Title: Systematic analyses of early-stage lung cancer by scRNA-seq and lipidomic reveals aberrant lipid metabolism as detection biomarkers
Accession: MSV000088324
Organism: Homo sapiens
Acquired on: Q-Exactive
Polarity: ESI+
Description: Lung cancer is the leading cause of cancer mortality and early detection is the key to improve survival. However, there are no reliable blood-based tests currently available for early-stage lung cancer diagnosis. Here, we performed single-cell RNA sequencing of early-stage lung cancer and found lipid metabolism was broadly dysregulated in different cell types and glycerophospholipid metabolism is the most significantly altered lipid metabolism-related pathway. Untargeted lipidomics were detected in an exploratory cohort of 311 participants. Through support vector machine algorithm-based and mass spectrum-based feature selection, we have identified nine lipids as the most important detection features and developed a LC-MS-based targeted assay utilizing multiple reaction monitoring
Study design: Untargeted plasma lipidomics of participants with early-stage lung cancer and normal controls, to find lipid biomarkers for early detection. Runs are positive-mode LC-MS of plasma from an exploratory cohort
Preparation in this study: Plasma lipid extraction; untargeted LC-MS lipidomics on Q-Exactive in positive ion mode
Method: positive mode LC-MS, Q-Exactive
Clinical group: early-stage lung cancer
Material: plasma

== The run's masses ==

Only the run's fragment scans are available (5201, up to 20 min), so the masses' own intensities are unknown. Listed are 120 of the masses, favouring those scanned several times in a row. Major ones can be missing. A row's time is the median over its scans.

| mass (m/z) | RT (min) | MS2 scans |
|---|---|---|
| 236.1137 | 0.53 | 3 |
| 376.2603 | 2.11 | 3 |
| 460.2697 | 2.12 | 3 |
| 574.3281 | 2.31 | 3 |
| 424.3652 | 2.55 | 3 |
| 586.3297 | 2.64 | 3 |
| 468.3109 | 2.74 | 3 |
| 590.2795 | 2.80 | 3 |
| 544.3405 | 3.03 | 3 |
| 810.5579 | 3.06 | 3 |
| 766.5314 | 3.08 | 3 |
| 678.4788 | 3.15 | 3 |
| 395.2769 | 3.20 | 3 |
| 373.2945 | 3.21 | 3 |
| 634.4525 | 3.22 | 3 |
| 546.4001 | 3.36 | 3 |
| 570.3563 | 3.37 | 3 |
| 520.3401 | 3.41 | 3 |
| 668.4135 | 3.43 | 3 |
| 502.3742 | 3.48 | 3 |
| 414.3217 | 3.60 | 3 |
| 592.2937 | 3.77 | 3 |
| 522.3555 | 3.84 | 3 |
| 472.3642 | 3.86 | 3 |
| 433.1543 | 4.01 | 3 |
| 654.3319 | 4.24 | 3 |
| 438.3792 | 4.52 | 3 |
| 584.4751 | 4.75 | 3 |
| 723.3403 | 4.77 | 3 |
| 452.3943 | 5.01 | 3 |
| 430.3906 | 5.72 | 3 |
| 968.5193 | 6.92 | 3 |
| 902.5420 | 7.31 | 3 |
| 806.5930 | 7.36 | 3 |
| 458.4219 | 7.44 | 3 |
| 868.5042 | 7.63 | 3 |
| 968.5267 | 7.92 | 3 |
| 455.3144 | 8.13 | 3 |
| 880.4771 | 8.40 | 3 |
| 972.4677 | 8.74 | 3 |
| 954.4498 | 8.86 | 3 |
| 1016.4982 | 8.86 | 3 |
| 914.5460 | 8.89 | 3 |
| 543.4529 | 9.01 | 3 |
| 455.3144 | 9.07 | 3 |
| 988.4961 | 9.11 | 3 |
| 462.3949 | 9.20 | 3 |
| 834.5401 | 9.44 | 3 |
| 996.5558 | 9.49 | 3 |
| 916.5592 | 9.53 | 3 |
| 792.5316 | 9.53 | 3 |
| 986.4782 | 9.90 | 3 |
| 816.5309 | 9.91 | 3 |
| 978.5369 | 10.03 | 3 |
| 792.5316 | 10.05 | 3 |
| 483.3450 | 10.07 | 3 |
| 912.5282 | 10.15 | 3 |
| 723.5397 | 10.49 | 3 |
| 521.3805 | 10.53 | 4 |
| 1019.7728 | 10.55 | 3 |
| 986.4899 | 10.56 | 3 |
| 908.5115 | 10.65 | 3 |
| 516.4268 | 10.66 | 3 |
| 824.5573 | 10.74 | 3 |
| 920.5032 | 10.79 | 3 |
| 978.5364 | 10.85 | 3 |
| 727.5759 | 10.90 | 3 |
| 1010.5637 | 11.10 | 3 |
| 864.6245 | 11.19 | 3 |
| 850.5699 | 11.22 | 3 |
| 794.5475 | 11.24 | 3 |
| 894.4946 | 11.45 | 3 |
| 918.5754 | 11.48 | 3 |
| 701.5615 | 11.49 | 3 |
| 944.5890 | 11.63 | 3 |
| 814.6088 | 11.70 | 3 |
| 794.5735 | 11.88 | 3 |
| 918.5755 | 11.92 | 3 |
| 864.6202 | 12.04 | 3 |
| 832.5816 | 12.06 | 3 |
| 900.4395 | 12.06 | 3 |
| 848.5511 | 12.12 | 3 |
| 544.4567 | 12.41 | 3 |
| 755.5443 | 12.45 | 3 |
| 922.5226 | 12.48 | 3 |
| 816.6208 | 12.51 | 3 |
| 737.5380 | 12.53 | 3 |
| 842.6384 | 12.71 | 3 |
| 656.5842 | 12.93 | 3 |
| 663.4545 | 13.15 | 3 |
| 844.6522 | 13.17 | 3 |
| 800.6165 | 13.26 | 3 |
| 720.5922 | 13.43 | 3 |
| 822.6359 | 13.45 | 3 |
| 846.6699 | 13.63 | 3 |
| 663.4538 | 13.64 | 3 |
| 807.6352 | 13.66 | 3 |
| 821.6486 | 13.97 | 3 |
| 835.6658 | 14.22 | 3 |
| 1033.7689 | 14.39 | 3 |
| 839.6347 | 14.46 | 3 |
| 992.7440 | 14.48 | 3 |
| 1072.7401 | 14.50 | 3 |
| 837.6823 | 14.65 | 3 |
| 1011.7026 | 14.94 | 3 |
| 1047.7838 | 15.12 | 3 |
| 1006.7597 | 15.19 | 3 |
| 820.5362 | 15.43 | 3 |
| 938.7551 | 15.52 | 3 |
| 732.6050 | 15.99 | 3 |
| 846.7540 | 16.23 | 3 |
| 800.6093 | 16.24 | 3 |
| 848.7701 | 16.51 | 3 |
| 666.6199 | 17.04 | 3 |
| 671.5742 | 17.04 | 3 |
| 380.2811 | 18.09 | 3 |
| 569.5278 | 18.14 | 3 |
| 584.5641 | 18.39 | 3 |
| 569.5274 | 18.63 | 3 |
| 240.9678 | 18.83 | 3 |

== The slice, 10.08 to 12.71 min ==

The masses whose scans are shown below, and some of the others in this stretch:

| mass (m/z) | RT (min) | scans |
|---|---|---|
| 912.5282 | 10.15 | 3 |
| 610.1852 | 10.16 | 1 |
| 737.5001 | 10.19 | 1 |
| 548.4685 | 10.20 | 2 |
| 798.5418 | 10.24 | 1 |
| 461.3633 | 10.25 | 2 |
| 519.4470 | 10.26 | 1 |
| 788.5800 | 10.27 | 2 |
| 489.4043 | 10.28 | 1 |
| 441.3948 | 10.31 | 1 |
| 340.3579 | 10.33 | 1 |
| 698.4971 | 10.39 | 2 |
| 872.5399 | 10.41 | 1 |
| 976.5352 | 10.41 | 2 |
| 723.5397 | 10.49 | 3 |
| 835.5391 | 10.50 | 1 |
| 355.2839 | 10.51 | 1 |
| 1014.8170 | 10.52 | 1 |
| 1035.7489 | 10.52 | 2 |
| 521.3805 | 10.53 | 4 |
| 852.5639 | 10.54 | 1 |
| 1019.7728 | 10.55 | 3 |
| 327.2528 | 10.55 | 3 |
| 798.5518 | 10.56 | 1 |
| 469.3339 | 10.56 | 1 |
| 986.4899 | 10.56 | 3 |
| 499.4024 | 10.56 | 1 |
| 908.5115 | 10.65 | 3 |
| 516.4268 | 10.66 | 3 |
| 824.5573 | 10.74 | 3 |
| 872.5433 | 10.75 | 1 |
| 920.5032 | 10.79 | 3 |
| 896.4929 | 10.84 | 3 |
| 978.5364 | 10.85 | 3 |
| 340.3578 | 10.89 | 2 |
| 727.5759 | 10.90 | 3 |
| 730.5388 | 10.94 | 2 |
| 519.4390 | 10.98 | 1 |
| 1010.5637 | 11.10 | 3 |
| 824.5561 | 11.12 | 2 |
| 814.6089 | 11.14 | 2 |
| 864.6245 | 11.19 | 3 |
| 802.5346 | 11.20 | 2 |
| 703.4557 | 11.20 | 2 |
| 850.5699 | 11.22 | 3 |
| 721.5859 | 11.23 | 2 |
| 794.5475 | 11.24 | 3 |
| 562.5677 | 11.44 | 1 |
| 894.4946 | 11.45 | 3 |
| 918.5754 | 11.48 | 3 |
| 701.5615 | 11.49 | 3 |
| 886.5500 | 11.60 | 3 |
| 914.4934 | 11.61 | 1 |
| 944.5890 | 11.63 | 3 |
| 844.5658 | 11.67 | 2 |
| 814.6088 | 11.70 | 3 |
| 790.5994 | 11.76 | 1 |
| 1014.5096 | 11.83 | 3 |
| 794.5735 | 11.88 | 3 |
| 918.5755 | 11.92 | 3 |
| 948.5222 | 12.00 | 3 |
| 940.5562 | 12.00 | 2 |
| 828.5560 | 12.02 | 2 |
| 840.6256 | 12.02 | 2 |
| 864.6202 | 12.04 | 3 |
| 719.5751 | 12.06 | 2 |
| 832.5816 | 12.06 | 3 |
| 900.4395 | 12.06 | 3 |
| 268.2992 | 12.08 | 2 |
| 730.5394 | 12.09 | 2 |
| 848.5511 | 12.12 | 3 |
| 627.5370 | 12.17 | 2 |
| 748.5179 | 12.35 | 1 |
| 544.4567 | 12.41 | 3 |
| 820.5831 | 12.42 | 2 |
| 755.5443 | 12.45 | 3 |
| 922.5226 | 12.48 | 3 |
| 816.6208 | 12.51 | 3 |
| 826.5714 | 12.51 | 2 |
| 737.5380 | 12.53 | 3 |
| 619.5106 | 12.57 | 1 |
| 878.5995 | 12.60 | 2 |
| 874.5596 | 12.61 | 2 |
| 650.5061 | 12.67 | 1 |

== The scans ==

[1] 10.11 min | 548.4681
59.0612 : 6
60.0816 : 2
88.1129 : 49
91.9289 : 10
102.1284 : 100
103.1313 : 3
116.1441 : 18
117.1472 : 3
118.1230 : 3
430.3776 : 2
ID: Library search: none. Formula candidates: C34H62NO4+ 0.69. Small ions: 116.1441 C7H18N+, 102.1284 C6H16N+, 88.1129 C5H14N+.

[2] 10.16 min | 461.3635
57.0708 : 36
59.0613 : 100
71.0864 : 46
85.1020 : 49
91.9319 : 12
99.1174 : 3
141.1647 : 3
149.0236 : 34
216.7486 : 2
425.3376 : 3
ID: Composition C29H49O4+; not identified further.

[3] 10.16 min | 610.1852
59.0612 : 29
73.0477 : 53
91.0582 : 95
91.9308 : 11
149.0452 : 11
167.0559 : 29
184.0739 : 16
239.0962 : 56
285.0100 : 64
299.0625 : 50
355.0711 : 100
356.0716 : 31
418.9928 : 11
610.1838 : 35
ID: Reads as siloxane background ion.

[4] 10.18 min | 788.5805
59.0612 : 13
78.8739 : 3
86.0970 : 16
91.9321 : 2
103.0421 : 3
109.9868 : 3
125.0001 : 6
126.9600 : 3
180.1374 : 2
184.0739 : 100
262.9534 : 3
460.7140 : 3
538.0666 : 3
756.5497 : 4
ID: Ion formula probably C43H83NO9P+.

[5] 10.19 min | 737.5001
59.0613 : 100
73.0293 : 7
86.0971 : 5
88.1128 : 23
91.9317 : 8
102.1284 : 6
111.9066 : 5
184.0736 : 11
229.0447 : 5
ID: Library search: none. No confident formula. Small ions: 102.1284 C6H16N+, 88.1128 C5H14N+, 73.0293 C3H5O2+, 59.0613 C2H7N2+.

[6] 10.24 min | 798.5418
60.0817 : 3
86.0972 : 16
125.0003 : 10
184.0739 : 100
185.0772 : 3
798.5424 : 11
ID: A weak lead: PC 34:1, C42H82NO8P, [M+K]+. This ion alone may not settle the call.

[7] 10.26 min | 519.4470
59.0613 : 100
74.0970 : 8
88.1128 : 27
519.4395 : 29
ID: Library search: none. No confident formula. Small ions: 88.1128 C5H14N+, 74.0970 C4H12N+, 59.0613 C2H7N2+.

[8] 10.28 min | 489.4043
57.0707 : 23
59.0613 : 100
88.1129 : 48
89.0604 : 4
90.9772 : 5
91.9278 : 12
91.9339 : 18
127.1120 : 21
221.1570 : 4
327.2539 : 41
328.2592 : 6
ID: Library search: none. No confident formula. Small ions: 88.1129 C5H14N+, 59.0613 C2H7N2+, 57.0707 C4H9+.

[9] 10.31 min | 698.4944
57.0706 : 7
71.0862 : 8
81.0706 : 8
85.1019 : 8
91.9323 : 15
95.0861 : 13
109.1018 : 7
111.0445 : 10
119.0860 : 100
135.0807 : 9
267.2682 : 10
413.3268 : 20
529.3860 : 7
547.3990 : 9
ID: C42H68NO7+; most likely C42H64O7 as [M+NH4]+. No structure assigned.
Chance of each structure for C42H64O7 [M+NH4]+: CCCCCCCCCCCCCCCCCC(=O)OCC(O)C1OC(c2ccc(C)c(C)c2)OC2COC(c3ccc(C)c(C)c3)OC21 47%; not listed 53%

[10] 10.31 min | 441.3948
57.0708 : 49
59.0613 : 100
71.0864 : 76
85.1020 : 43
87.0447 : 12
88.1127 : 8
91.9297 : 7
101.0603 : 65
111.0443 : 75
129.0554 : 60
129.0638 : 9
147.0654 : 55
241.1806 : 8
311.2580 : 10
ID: C27H53O4+; most likely C27H52O4 as [M+H]+. No structure assigned. Likely class: Fatty Acyls.
Chance of each structure for C27H52O4 [M+H]+: CCCCCCCCCCCCCOC(=O)CCCCC(=O)OCCCCCCCC (in silico) 14%; not listed 86%

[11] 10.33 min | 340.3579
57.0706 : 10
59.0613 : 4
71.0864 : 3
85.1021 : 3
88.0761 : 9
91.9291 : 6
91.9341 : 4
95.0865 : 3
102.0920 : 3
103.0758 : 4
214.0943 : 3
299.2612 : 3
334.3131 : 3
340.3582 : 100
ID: C22H46NO+; most likely C22H45NO as [M+H]+. No structure assigned.
Chance of each structure for C22H45NO [M+H]+: Docosanamide, CCCCCCCCCCCCCCCCCCCCCC(N)=O 18%; 4-octadecylmorpholine, CCCCCCCCCCCCCCCCCCN1CCOCC1 4%; not listed 78%

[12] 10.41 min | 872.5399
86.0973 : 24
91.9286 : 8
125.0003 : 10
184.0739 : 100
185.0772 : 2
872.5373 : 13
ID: Composition C47H80NNaO10P+; not identified further. This ion alone may not settle the call.

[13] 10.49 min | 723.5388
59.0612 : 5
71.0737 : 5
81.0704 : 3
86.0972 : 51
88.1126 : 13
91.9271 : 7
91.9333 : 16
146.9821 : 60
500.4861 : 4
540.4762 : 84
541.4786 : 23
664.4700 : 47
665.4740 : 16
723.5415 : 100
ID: [M+Na]+ of SM 34:2;O2, C39H77N2O6P.

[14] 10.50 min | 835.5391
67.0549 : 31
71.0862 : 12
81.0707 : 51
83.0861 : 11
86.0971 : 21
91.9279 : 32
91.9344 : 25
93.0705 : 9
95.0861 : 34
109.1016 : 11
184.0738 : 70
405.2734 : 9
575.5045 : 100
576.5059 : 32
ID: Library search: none. No confident formula. Small ions: 95.0861 C7H11+, 86.0971 C5H12N+, 81.0707 C6H9+, 71.0862 C5H11+, 67.0549 C5H7+.

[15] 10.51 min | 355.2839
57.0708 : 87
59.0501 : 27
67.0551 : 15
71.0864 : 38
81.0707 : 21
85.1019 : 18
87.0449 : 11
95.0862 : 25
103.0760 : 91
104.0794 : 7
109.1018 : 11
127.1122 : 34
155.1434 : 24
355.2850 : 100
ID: Composition C21H39O4+; not identified further. This scan alone may not settle the call.

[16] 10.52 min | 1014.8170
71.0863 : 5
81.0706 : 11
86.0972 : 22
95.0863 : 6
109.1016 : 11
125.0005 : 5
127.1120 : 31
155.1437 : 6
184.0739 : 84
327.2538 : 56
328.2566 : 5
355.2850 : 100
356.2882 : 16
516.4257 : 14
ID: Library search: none. No confident formula. Small ions: 109.1016 C8H13+, 95.0863 C7H11+, 86.0972 C5H12N+, 81.0706 C6H9+.

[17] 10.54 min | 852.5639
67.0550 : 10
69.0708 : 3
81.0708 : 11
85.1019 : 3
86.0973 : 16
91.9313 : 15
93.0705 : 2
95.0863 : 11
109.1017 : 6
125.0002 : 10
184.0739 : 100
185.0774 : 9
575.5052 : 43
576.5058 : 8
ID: Ion formula probably C43H83NO13P+. This scan alone may not settle the call.

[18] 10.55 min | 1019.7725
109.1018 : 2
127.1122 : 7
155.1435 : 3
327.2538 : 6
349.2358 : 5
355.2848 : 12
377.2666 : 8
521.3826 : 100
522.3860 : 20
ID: Composition C58H108NaO12+; not identified further. Some main peaks are unassigned, so the spectrum may be mixed.

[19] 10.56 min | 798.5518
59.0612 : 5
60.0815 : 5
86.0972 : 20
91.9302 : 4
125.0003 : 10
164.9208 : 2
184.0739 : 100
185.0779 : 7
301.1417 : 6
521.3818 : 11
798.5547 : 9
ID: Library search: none. No confident formula. Small ions: 86.0972 C5H12N+, 60.0815 C3H10N+.

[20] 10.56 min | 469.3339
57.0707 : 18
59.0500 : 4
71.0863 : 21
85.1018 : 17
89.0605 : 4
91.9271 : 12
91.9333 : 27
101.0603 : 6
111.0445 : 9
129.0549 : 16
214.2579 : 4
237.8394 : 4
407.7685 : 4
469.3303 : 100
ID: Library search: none. No confident formula. Small ions: 89.0605 C4H9O2+, 85.1018 C6H13+, 71.0863 C5H11+, 59.0500 C3H7O+, 57.0707 C4H9+.

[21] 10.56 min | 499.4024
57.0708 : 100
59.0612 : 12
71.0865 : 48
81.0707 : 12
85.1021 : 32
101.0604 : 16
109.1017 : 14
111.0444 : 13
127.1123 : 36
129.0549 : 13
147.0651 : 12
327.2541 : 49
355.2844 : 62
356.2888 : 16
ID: C29H55O6+; most likely C29H54O6 as [M+H]+. No structure assigned.

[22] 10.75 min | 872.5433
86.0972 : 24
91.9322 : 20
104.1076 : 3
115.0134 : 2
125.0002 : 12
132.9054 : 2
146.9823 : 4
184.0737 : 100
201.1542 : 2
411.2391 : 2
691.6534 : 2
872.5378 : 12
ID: Composition C47H80NNaO10P+; not identified further. This ion alone may not settle the call.

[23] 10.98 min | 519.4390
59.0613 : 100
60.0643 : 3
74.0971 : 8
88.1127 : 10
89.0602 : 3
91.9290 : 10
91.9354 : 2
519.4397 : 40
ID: Composition C31H60NaO4+; not identified further. This ion alone may not settle the call. Some main peaks are unassigned, so the spectrum may be mixed.

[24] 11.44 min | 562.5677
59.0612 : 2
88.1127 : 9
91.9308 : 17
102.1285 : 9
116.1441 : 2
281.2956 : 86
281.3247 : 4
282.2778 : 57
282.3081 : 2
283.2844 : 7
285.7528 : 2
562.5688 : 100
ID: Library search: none. No confident formula. Small ions: 102.1285 C6H16N+, 88.1127 C5H14N+.

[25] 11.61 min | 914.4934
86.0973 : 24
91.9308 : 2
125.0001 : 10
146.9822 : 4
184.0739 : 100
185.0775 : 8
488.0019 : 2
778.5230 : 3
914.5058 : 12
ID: C48H78KNO11P+; most likely C48H78NO11P as [M+K]+. No structure assigned.

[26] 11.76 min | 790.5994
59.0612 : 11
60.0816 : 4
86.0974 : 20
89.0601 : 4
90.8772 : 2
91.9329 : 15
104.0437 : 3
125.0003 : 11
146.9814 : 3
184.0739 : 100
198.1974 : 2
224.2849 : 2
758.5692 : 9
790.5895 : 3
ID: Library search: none. No confident formula. Small ions: 86.0974 C5H12N+, 59.0612 C2H7N2+.

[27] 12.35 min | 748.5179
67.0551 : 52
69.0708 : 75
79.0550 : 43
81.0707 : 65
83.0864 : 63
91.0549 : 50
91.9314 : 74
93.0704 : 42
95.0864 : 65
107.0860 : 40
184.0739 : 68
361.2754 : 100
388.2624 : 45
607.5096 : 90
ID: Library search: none. No confident formula. Small ions: 95.0864 C7H11+, 83.0864 C6H11+, 81.0707 C6H9+, 69.0708 C5H9+, 67.0551 C5H7+.

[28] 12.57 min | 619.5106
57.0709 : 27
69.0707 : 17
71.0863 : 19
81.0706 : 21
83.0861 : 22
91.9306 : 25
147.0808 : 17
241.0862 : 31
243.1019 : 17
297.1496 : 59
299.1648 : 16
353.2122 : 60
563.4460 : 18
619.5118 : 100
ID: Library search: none. Formula candidates: C42H67O3+ 0.38. Small ions: 83.0861 C6H11+, 81.0706 C6H9+, 71.0863 C5H11+, 69.0707 C5H9+, 57.0709 C4H9+.

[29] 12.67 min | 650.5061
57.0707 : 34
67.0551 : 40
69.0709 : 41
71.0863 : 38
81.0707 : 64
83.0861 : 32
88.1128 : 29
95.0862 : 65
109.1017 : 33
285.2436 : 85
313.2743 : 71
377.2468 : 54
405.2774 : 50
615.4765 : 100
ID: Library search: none. No confident formula. Small ions: 95.0862 C7H11+, 81.0707 C6H9+, 71.0863 C5H11+, 69.0709 C5H9+, 67.0551 C5H7+.

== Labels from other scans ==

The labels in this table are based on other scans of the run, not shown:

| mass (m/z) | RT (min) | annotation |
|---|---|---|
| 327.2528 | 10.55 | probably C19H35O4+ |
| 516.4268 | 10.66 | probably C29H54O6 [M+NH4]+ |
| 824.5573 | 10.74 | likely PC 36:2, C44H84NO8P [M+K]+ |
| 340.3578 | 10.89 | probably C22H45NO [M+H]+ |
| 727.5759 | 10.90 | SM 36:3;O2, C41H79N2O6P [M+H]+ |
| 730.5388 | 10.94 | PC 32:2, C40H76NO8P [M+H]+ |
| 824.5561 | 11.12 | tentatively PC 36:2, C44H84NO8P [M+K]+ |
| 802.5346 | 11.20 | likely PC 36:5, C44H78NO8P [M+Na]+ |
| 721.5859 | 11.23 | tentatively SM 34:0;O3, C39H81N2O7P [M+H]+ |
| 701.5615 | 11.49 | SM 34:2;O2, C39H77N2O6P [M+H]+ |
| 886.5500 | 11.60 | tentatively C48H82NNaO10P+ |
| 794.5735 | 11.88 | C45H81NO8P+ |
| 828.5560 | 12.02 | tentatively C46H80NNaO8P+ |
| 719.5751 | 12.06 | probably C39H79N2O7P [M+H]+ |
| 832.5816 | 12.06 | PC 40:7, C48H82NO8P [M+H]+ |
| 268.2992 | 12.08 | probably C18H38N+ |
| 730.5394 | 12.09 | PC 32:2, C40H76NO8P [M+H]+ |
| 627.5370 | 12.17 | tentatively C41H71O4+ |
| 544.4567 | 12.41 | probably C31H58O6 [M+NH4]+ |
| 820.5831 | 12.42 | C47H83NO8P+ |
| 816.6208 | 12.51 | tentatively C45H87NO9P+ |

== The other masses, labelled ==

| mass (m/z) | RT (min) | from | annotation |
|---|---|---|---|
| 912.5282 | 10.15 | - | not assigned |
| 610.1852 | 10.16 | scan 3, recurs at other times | probably a siloxane background ion (perhaps background, or a peak's tail) |
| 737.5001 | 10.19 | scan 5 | not assigned |
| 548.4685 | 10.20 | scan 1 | not assigned |
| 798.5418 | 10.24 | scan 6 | tentatively PC 34:1, C42H82NO8P [M+K]+ |
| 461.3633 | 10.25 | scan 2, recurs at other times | C29H49O4+ (perhaps background, or a peak's tail) |
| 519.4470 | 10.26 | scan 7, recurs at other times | not assigned (perhaps background, or a peak's tail) |
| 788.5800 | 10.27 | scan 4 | tentatively C43H83NO9P+ |
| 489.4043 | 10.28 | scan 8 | not assigned |
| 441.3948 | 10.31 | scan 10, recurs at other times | probably C27H52O4 [M+H]+ (perhaps background, or a peak's tail) |
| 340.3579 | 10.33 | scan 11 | probably C22H45NO [M+H]+ |
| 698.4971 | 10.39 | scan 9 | probably C42H64O7 [M+NH4]+ |
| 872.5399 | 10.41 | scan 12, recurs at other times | probably C47H80NNaO10P+ (perhaps background, or a peak's tail) |
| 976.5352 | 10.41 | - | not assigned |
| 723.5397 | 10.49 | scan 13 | SM 34:2;O2, C39H77N2O6P [M+Na]+ |
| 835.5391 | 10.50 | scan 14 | not assigned |
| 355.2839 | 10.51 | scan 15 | probably C21H39O4+ |
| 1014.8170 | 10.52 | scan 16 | not assigned |
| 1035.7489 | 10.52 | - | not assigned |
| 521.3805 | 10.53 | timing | probably [M+Na]+ of the molecule that gives 499.4024 (C29H54O6) |
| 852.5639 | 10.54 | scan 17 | tentatively C43H83NO13P+ |
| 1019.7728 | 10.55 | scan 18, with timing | probably [2M+Na]+ of the molecule that gives 499.4024 (C29H54O6) |
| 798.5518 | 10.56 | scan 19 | not assigned |
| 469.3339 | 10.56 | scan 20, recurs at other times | not assigned (perhaps background, or a peak's tail) |
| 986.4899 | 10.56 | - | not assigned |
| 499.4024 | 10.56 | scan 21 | probably C29H54O6 [M+H]+ |
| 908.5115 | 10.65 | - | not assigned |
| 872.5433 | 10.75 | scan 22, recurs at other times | probably C47H80NNaO10P+ (perhaps background, or a peak's tail) |
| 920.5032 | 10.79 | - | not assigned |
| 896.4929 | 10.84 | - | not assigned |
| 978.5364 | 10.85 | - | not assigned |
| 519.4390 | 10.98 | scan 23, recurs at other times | probably C31H60NaO4+ (the spectrum may be mixed) (perhaps background, or a peak's tail) |
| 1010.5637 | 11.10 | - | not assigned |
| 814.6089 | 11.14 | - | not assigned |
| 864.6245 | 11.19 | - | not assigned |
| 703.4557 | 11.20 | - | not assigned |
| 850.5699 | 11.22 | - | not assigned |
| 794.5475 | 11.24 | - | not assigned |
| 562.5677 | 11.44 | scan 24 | not assigned |
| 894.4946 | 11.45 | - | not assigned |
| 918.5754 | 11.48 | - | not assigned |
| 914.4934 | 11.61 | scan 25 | probably C48H78NO11P [M+K]+ |
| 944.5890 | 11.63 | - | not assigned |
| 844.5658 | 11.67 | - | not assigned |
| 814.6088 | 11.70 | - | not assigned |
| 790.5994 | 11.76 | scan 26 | not assigned |
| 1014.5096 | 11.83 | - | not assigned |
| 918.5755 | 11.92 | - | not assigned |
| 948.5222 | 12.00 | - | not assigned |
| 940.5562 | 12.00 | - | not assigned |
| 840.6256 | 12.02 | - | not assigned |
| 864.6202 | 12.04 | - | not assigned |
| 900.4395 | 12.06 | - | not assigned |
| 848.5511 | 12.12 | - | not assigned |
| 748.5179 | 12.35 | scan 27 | not assigned |
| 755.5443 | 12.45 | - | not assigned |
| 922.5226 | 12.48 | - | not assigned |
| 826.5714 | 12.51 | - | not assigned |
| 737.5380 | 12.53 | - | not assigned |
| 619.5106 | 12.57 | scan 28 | not assigned |
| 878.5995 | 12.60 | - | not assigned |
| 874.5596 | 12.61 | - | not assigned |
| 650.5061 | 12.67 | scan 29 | not assigned |

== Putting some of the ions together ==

- At 10.56 min, 3 masses probably come from one molecule, C29H54O6: 499.4024 [M+H]+, 521.3805 [M+Na]+ and 1019.7728 [2M+Na]+.